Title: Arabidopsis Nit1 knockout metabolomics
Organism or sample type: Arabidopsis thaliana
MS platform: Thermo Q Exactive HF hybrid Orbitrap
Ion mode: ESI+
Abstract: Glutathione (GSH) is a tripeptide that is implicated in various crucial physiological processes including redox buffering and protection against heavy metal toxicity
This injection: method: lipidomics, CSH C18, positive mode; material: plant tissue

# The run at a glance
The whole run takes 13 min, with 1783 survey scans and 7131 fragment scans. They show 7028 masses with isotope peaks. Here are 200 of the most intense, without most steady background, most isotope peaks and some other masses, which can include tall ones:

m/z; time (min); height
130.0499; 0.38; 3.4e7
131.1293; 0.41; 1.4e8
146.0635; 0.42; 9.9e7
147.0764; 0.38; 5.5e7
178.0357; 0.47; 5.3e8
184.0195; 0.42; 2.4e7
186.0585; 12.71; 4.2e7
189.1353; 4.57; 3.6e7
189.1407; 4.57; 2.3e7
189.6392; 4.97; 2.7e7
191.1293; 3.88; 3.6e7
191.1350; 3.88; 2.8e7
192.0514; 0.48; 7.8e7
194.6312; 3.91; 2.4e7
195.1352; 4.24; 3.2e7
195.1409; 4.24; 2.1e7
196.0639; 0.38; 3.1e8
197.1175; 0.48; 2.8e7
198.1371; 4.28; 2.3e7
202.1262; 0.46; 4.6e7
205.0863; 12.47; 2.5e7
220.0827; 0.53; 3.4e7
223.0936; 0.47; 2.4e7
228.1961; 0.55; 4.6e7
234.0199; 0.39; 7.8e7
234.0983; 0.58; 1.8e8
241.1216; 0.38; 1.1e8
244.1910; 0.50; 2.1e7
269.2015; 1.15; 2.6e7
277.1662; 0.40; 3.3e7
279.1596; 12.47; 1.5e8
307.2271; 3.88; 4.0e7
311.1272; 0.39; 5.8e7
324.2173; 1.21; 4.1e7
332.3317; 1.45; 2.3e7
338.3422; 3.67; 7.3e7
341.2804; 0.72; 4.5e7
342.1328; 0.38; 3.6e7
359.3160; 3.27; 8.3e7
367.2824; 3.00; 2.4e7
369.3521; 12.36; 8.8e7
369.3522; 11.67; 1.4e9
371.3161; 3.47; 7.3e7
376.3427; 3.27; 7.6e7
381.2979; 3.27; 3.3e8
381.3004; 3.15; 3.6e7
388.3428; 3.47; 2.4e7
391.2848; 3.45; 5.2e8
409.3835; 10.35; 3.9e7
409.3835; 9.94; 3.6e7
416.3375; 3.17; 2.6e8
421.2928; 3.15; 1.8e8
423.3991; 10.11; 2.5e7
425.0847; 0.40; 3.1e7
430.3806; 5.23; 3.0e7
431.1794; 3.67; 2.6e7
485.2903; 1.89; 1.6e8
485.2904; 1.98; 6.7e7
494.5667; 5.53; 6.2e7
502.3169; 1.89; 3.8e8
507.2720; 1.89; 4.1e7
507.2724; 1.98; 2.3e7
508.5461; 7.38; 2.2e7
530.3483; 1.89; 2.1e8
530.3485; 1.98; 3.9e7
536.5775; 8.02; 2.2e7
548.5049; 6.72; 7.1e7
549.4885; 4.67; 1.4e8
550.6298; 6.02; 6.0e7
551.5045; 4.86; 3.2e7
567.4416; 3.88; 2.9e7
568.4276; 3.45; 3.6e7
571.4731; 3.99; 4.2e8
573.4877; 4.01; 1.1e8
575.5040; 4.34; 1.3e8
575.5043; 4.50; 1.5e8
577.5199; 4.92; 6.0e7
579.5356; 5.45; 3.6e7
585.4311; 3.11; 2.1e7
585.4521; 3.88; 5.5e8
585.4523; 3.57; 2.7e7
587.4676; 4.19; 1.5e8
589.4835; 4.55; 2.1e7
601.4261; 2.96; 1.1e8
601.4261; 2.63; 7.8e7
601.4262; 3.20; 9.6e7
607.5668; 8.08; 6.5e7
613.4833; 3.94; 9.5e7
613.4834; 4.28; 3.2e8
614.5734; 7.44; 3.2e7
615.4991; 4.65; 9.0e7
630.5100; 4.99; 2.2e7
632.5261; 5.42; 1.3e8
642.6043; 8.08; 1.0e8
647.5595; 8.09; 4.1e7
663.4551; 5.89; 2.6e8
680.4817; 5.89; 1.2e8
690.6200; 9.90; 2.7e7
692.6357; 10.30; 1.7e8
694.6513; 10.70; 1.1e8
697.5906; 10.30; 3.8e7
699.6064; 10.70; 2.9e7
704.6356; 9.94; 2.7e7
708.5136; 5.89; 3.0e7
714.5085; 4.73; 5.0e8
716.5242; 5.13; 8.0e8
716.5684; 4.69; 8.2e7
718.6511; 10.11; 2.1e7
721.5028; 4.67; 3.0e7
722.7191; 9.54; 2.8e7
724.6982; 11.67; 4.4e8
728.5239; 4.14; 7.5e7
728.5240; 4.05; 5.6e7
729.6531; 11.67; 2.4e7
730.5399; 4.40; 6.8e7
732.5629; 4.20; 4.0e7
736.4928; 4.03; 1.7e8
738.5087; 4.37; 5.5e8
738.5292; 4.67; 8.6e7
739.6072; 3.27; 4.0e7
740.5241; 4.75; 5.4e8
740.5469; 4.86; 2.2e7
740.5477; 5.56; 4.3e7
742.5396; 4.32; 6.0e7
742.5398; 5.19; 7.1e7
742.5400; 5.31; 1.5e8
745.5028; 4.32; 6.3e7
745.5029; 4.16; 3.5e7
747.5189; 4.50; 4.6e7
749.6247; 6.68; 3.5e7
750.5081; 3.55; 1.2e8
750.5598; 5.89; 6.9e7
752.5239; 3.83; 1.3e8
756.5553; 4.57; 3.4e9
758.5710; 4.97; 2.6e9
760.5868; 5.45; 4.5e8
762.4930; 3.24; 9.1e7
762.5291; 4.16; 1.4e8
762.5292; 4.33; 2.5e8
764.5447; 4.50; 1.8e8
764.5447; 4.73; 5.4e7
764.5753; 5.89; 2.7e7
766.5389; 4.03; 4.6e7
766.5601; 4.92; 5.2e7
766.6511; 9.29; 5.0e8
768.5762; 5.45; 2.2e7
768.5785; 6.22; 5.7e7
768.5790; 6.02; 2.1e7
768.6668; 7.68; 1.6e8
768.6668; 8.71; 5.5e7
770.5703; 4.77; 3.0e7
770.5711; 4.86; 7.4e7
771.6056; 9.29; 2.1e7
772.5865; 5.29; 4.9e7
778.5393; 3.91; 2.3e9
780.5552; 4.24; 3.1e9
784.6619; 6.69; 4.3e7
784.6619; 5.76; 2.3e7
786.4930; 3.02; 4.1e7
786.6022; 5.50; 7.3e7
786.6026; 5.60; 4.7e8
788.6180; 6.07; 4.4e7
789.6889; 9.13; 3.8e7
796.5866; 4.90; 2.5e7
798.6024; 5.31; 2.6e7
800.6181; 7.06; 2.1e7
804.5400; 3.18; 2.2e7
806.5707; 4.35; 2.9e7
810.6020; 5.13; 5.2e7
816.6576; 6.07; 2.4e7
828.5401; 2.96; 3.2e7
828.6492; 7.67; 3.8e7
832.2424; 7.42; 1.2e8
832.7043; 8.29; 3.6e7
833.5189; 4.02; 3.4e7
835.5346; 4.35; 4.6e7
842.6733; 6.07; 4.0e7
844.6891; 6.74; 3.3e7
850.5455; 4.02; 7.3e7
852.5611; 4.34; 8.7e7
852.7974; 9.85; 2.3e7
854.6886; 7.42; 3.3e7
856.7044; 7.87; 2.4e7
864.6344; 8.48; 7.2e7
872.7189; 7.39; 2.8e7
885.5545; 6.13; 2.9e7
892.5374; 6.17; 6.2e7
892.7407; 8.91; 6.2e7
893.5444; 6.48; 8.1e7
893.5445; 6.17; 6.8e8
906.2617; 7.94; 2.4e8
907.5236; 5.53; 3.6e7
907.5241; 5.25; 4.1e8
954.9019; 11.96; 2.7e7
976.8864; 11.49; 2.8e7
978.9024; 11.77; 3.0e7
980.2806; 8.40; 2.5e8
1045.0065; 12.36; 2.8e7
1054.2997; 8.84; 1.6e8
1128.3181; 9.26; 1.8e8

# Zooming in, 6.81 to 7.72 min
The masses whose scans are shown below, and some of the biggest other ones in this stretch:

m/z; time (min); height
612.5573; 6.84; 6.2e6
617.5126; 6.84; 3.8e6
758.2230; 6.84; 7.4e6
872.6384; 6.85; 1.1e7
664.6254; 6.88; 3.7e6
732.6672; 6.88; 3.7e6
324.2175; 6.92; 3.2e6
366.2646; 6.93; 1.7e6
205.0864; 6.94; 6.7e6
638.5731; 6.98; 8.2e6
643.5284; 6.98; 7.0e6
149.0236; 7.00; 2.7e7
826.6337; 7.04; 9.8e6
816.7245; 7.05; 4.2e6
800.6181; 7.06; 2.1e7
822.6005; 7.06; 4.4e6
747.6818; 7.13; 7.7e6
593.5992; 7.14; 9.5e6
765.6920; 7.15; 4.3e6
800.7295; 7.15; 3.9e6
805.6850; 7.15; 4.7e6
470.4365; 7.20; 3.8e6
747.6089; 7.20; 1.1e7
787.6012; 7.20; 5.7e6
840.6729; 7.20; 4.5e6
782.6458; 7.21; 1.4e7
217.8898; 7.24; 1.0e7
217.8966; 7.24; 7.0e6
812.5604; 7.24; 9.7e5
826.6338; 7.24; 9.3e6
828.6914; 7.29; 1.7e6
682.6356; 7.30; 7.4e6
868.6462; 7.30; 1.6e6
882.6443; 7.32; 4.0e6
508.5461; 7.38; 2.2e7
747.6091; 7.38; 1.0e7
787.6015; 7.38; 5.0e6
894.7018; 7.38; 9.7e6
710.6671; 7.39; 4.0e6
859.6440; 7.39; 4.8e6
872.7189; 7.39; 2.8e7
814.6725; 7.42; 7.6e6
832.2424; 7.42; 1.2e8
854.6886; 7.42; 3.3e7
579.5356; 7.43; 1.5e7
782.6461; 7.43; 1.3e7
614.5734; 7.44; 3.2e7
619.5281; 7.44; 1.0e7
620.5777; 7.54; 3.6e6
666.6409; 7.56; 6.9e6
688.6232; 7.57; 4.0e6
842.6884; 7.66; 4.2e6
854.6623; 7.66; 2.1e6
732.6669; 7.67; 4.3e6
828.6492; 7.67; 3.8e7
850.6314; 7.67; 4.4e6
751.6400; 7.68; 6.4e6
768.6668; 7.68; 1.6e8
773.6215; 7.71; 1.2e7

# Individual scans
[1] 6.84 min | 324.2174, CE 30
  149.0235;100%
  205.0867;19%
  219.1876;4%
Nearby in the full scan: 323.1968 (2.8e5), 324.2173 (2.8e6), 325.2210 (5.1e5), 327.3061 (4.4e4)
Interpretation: Composition C18H30NO4+; not identified further.
Annotated peaks: 149.0235 = C8H5O3+

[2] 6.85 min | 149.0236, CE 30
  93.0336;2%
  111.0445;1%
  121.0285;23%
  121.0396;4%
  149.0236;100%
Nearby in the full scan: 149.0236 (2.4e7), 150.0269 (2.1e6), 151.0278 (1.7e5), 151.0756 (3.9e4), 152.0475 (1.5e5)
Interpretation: Composition C8H5O3+; not identified further.
Annotated peaks: 93.0336 = C6H5O+; 121.0285 = C7H5O2+; 149.0236 = C8H5O3+ precursor

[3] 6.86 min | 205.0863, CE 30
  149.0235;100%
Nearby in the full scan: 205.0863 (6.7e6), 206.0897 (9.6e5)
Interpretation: Composition C12H13O3+; not identified further. May be an in-source fragment.
Annotated peaks: 149.0235 = C8H5O3+

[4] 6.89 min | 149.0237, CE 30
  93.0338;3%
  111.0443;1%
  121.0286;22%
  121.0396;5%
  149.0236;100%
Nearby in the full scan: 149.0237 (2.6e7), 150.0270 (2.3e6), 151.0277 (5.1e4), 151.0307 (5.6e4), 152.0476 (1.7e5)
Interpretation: Composition C8H5O3+; not identified further.
Annotated peaks: 93.0338 = C6H5O+; 121.0286 = C7H5O2+; 149.0236 = C8H5O3+ precursor

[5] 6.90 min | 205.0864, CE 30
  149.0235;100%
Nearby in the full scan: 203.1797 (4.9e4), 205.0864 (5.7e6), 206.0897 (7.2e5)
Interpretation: Composition C12H13O3+; not identified further.
Annotated peaks: 149.0235 = C8H5O3+

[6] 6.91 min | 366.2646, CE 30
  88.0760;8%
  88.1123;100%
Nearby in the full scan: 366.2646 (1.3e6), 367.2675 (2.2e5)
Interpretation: Ion formula probably C21H36NO4+.
Annotated peaks: 88.0760 = C4H10NO+; 88.1123 = C5H14N+

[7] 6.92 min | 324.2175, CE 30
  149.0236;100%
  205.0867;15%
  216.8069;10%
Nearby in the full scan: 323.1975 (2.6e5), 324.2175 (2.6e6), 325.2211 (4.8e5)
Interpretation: Composition C18H30NO4+; not identified further. Class: Benzene and substituted derivatives.
Candidates for C18H26O4 [M+NH4]+, with the chance of each: Dipentyl phthalate, CCCCCOC(=O)c1ccccc1C(=O)OCCCCC 0.10; not listed 0.90
Annotated peaks: 149.0236 = C8H5O3+

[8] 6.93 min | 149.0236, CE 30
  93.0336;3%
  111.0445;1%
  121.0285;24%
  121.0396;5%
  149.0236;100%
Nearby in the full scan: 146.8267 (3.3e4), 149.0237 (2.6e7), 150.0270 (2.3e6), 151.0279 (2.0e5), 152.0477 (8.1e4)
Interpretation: Composition C8H5O3+; not identified further.
Annotated peaks: 93.0336 = C6H5O+; 121.0285 = C7H5O2+; 149.0236 = C8H5O3+ precursor

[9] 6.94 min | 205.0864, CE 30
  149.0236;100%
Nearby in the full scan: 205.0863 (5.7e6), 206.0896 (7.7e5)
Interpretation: Composition C12H13O3+; not identified further.
Annotated peaks: 149.0236 = C8H5O3+

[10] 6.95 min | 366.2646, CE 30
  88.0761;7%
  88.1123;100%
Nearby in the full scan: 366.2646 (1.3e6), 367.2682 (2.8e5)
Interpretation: Ion formula probably C21H36NO4+.
Annotated peaks: 88.0761 = C4H10NO+; 88.1123 = C5H14N+

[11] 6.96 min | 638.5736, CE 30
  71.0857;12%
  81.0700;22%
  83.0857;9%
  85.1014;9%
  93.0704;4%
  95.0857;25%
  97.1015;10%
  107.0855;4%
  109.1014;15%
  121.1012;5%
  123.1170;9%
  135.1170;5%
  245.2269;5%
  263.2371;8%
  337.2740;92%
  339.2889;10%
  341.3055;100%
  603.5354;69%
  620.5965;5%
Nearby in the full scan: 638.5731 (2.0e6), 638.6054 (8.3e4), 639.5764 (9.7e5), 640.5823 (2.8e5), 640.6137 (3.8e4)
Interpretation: DG 18:0_18:2, C39H72O5, [M+NH4]+; diacylglycerol by its class-specific fragments.
Annotated peaks: 71.0857 = C5H11+; 81.0700 = C6H9+; 83.0857 = C6H11+; 85.1014 = C6H13+; 93.0704 = C7H9+; 95.0857 = C7H11+; 97.1015 = C7H13+; 107.0855 = C8H11+; 109.1014 = C8H13+; 121.1012 = C9H13+; 123.1170 = C9H15+; 135.1170 = C10H15+; 245.2269 = C18H29+; 263.2371 = C18H31O+; 337.2740 = C21H37O3+; 341.3055 = C21H41O3+; 603.5354 = C39H71O4+

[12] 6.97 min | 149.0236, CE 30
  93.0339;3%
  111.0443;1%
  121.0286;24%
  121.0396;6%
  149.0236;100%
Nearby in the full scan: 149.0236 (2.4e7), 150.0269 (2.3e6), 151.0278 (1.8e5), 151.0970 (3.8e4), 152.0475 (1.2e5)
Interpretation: Composition C8H5O3+; not identified further.
Annotated peaks: 93.0339 = C6H5O+; 121.0286 = C7H5O2+; 149.0236 = C8H5O3+ precursor

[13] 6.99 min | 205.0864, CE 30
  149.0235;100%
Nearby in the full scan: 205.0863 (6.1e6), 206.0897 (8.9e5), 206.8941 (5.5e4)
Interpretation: Composition C12H13O3+; not identified further. May be an in-source fragment.
Annotated peaks: 149.0235 = C8H5O3+

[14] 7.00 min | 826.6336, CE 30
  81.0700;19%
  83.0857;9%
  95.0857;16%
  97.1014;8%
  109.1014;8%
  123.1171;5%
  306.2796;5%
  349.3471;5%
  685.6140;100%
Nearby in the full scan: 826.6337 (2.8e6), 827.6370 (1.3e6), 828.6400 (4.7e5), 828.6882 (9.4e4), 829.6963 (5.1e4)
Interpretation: PE 42:3, C47H88NO8P, [M+H]+; phosphatidylethanolamine by its class-specific fragments.
Annotated peaks: 81.0700 = C6H9+; 83.0857 = C6H11+; 95.0857 = C7H11+; 97.1014 = C7H13+; 109.1014 = C8H13+; 123.1171 = C9H15+; 306.2796 = C20H36NO+; 349.3471 = C24H45O+; 685.6140 = C45H81O4+

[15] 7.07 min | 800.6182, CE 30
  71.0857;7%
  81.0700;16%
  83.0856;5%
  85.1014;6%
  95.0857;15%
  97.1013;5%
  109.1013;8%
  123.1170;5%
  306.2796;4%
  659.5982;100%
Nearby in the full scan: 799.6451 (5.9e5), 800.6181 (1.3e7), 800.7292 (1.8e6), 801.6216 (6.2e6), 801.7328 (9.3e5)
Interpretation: Lipid: PE 40:2 (C45H86NO8P, [M+H]+). Only the total of carbons and double bonds is known.
Annotated peaks: 71.0857 = C5H11+; 81.0700 = C6H9+; 83.0856 = C6H11+; 85.1014 = C6H13+; 95.0857 = C7H11+; 97.1013 = C7H13+; 109.1013 = C8H13+; 123.1170 = C9H15+; 306.2796 = C20H36NO+; 659.5982 = C43H79O4+

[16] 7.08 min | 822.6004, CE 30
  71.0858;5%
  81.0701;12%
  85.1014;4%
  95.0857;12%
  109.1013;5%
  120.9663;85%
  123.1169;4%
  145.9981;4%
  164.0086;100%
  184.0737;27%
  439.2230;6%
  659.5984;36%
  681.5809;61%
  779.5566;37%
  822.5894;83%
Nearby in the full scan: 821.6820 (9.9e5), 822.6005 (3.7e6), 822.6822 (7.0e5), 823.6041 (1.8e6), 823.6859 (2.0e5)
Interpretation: Elutes with scan 15, and together they fit one molecule, C45H86NO8P, as [M+H]+ there and [M+Na]+ here. That would make the ion C45H86NNaO8P+.
Annotated peaks: 71.0858 = C5H11+; 81.0701 = C6H9+; 85.1014 = C6H13+; 95.0857 = C7H11+; 109.1013 = C8H13+; 123.1169 = C9H15+; 145.9981 = C2H6NNaO3P+; 164.0086 = C2H8NNaO4P+; 439.2230 = C21H37NaO6P+; 659.5984 = C43H79O4+; 779.5566 = C43H81NaO8P+

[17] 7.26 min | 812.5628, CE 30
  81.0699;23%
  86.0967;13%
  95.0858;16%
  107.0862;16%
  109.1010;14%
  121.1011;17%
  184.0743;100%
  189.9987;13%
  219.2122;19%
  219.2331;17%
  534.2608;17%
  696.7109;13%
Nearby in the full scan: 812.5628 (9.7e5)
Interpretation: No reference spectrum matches. Formula: undetermined. Small ions: 121.1011 C9H13+, 109.1010 C8H13+, 107.0862 C8H11+, 95.0858 C7H11+, 86.0967 C5H12N+, 81.0699 C6H9+.

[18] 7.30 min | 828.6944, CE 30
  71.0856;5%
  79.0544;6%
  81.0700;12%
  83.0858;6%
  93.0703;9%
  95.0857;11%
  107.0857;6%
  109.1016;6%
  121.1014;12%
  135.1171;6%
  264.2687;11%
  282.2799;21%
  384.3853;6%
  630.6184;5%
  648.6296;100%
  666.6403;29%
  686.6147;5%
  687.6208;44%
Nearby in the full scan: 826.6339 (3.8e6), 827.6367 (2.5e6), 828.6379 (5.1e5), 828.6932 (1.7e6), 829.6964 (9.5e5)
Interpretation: [M+H]+ of HexCer 42:1;O3, C48H93NO9.
Annotated peaks: 71.0856 = C5H11+; 79.0544 = C6H7+; 81.0700 = C6H9+; 83.0858 = C6H11+; 93.0703 = C7H9+; 95.0857 = C7H11+; 107.0857 = C8H11+; 109.1016 = C8H13+; 121.1014 = C9H13+; 135.1171 = C10H15+; 264.2687 = C18H34N+; 282.2799 = C18H36NO+; 384.3853 = C24H50NO2+; 630.6184 = C42H80NO2+; 648.6296 = C42H82NO3+; 666.6403 = C42H84NO4+

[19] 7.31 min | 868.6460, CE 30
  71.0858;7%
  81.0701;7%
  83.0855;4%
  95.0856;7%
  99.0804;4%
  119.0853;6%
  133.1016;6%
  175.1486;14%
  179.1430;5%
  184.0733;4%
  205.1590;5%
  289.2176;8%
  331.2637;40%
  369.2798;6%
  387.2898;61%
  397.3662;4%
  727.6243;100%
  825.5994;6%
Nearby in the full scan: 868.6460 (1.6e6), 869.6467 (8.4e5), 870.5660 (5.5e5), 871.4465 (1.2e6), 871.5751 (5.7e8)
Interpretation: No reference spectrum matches. Formula: undetermined. Small ions: 133.1016 C10H13+, 119.0853 C9H11+, 95.0856 C7H11+, 81.0701 C6H9+, 71.0858 C5H11+.

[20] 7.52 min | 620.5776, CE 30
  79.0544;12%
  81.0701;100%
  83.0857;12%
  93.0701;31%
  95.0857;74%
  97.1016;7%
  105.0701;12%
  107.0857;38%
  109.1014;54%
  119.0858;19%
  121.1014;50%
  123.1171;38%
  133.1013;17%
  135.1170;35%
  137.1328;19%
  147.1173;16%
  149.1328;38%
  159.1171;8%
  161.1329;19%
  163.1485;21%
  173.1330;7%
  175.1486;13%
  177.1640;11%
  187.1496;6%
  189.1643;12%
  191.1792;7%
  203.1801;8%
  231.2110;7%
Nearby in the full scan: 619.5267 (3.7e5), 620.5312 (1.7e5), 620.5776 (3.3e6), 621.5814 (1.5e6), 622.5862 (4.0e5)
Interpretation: Ion formula probably C43H74NO+.
Annotated peaks: 79.0544 = C6H7+; 81.0701 = C6H9+; 83.0857 = C6H11+; 93.0701 = C7H9+; 95.0857 = C7H11+; 97.1016 = C7H13+; 105.0701 = C8H9+; 107.0857 = C8H11+; 109.1014 = C8H13+; 119.0858 = C9H11+; 121.1014 = C9H13+; 123.1171 = C9H15+; 133.1013 = C10H13+; 135.1170 = C10H15+; 137.1328 = C10H17+; 147.1173 = C11H15+; 149.1328 = C11H17+; 159.1171 = C12H15+; 161.1329 = C12H17+; 163.1485 = C12H19+; 173.1330 = C13H17+; 175.1486 = C13H19+; 177.1640 = C13H21+; 189.1643 = C14H21+; 191.1792 = C14H23+; 203.1801 = C15H23+; 231.2110 = C17H27+

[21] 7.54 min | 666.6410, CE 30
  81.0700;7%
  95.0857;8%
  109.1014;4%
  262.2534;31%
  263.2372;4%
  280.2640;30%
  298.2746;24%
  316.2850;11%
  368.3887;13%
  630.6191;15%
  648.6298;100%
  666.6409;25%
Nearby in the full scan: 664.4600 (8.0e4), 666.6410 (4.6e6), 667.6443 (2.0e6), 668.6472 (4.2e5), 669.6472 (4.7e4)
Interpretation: Composition C42H84NO4+; not identified further. Class: Sphingolipids.
Annotated peaks: 81.0700 = C6H9+; 95.0857 = C7H11+; 109.1014 = C8H13+; 262.2534 = C18H32N+; 263.2372 = C18H31O+; 280.2640 = C18H34NO+; 298.2746 = C18H36NO2+; 316.2850 = C18H38NO3+; 368.3887 = C24H50NO+; 630.6191 = C42H80NO2+; 648.6298 = C42H82NO3+; 666.6409 = C42H84NO4+ precursor

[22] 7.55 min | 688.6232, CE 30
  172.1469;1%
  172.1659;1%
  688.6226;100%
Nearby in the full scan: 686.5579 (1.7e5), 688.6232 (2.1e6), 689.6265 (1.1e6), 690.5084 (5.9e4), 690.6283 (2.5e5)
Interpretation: [M+Na]+ of Cer 42:1;O3, C42H83NO4. Another ion of the same compound would help confirm this.

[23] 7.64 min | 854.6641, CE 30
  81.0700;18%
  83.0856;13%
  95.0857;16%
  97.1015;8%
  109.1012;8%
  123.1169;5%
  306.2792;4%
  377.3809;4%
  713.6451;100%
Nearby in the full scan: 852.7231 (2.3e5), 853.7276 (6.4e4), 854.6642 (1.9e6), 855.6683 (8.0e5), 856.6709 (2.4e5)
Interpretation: Level 3: PE 44:3 | C49H92NO8P | [M+H]+.
Annotated peaks: 81.0700 = C6H9+; 83.0856 = C6H11+; 95.0857 = C7H11+; 97.1015 = C7H13+; 109.1012 = C8H13+; 123.1169 = C9H15+; 306.2792 = C20H36NO+; 713.6451 = C47H85O4+

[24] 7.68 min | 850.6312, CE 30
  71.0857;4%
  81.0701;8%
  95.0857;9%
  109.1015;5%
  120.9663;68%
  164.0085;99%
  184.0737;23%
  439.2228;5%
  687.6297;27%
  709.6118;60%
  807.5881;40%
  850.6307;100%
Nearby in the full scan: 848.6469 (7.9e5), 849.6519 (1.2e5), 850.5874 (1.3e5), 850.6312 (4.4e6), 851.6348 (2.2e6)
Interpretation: Composition C47H90NNaO8P+; not identified further. Class: Glycerophospholipids.
Annotated peaks: 71.0857 = C5H11+; 81.0701 = C6H9+; 95.0857 = C7H11+; 109.1015 = C8H13+; 164.0085 = C2H8NNaO4P+; 439.2228 = C21H37NaO6P+; 687.6297 = C45H83O4+; 807.5881 = C45H85NaO8P+; 850.6307 = C47H90NNaO8P+ precursor

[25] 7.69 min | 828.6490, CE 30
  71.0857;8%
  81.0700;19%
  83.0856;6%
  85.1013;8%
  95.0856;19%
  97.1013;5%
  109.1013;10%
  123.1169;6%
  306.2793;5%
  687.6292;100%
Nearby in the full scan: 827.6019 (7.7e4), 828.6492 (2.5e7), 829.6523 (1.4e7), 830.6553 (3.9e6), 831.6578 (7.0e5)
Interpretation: Lipid: PE 42:2 (C47H90NO8P, [M+H]+).
Annotated peaks: 71.0857 = C5H11+; 81.0700 = C6H9+; 83.0856 = C6H11+; 85.1013 = C6H13+; 95.0856 = C7H11+; 97.1013 = C7H13+; 109.1013 = C8H13+; 123.1169 = C9H15+; 306.2793 = C20H36NO+; 687.6292 = C45H83O4+

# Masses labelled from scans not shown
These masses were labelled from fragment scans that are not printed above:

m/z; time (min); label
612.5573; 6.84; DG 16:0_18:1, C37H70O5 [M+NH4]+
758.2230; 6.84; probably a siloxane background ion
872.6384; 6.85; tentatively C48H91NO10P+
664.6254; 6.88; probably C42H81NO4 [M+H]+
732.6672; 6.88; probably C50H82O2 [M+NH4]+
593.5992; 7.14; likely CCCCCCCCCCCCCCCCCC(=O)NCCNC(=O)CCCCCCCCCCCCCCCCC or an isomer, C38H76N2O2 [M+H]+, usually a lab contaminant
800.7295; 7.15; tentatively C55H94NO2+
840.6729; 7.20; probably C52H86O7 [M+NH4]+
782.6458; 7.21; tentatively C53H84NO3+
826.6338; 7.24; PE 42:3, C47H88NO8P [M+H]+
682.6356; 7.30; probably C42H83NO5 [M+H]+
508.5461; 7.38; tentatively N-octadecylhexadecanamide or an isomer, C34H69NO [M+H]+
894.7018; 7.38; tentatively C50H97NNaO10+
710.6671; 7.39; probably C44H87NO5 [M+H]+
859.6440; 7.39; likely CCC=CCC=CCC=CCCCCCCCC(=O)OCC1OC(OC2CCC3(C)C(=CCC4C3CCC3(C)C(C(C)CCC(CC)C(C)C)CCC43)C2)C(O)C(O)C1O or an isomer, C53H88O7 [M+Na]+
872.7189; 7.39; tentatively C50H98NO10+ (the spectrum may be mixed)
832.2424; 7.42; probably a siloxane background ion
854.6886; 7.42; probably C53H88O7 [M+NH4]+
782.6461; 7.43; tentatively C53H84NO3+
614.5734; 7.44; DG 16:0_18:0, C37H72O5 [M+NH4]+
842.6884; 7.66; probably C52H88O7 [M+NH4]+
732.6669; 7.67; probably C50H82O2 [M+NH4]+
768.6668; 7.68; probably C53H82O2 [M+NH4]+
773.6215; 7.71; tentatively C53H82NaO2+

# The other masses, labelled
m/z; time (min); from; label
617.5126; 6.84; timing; probably [M+Na]+ of the molecule that gives 612.5573 (DG 16:0_18:1)
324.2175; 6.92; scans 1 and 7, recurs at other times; C18H30NO4+ (perhaps background, or a peak's tail)
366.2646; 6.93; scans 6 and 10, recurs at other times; tentatively C21H36NO4+ (perhaps background, or a peak's tail)
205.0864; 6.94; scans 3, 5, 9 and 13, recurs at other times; C12H13O3+ (perhaps background, or a peak's tail)
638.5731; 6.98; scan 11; DG 18:0_18:2, C39H72O5 [M+NH4]+
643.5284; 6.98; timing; probably [M+Na]+ of the molecule that gives 638.5731 (DG 18:0_18:2)
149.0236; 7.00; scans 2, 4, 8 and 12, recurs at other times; C8H5O3+ (perhaps background, or a peak's tail)
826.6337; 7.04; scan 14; PE 42:3, C47H88NO8P [M+H]+
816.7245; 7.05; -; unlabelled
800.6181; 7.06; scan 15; PE 40:2, C45H86NO8P [M+H]+
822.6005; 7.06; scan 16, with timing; probably [M+Na]+ of the molecule that gives 800.6181 (PE 40:2)
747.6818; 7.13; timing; probably [M+H-2H2O]+ of the molecule that gives 800.7295 (tentatively C55H90O2)
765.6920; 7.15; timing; probably [M+H-H2O]+ of the molecule that gives 800.7295 (tentatively C55H90O2)
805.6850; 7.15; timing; probably [M+Na]+ of the molecule that gives 800.7295 (tentatively C55H90O2)
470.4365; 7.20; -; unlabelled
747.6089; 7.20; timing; probably [M+H-H2O]+ of the molecule that gives 782.6458 (tentatively C53H80O3)
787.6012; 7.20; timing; probably [M+Na]+ of the molecule that gives 782.6458 (tentatively C53H80O3)
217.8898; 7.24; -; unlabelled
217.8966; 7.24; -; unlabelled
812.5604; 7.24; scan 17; unlabelled
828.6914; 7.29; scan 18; HexCer 42:1;O3, C48H93NO9 [M+H]+
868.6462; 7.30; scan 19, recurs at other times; unlabelled (perhaps background, or a peak's tail)
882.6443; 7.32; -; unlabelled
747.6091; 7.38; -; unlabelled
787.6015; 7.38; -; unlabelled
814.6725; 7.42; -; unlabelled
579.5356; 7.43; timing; probably [M+H-H2O]+ of the molecule that gives 614.5734 (DG 16:0_18:0)
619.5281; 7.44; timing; probably [M+Na]+ of the molecule that gives 614.5734 (DG 16:0_18:0)
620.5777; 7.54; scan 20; tentatively C43H74NO+
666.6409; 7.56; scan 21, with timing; probably [M+H]+ of the molecule that gives 688.6232 (likely Cer 42:1;O3)
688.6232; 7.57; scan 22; likely Cer 42:1;O3, C42H83NO4 [M+Na]+
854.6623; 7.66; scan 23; PE 44:3, C49H92NO8P [M+H]+
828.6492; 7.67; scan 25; PE 42:2, C47H90NO8P [M+H]+
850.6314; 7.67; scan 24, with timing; probably [M+Na]+ of the molecule that gives 828.6492 (PE 42:2)
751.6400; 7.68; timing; probably [M+H]+ of the molecule that gives 768.6668 (C53H82O2)

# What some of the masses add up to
- At 6.84 min, 2 masses probably come from one molecule, DG 16:0_18:1 (C37H70O5): 612.5573 [M+NH4]+ and 617.5126 [M+Na]+.
- At 6.98 min, 2 masses probably come from one molecule, DG 18:0_18:2 (C39H72O5): 638.5731 [M+NH4]+ and 643.5284 [M+Na]+.
- At 7.06 min, 2 masses probably come from one molecule, PE 40:2 (C45H86NO8P): 800.6181 [M+H]+ and 822.6005 [M+Na]+.
- At 7.15 min, 4 masses probably come from one molecule, C55H90O2: 800.7295 [M+NH4]+, 805.6850 [M+Na]+, 765.6920 [M+H-H2O]+ and 747.6818 [M+H-2H2O]+.
- At 7.21 min, 3 masses probably come from one molecule, C53H80O3: 782.6458 [M+NH4]+, 787.6012 [M+Na]+ and 747.6089 [M+H-H2O]+.
- At 7.44 min, 3 masses probably come from one molecule, DG 16:0_18:0 (C37H72O5): 614.5734 [M+NH4]+, 619.5281 [M+Na]+ and 579.5356 [M+H-H2O]+.
- At 7.57 min, 2 masses probably come from one molecule, likely Cer 42:1;O3 (C42H83NO4): 688.6232 [M+Na]+ and 666.6409 [M+H]+.
- At 7.67 min, 2 masses probably come from one molecule, PE 42:2 (C47H90NO8P): 828.6492 [M+H]+ and 850.6314 [M+Na]+.
- At 7.68 min, 2 masses probably come from one molecule, C53H82O2: 768.6668 [M+NH4]+ and 751.6400 [M+H]+.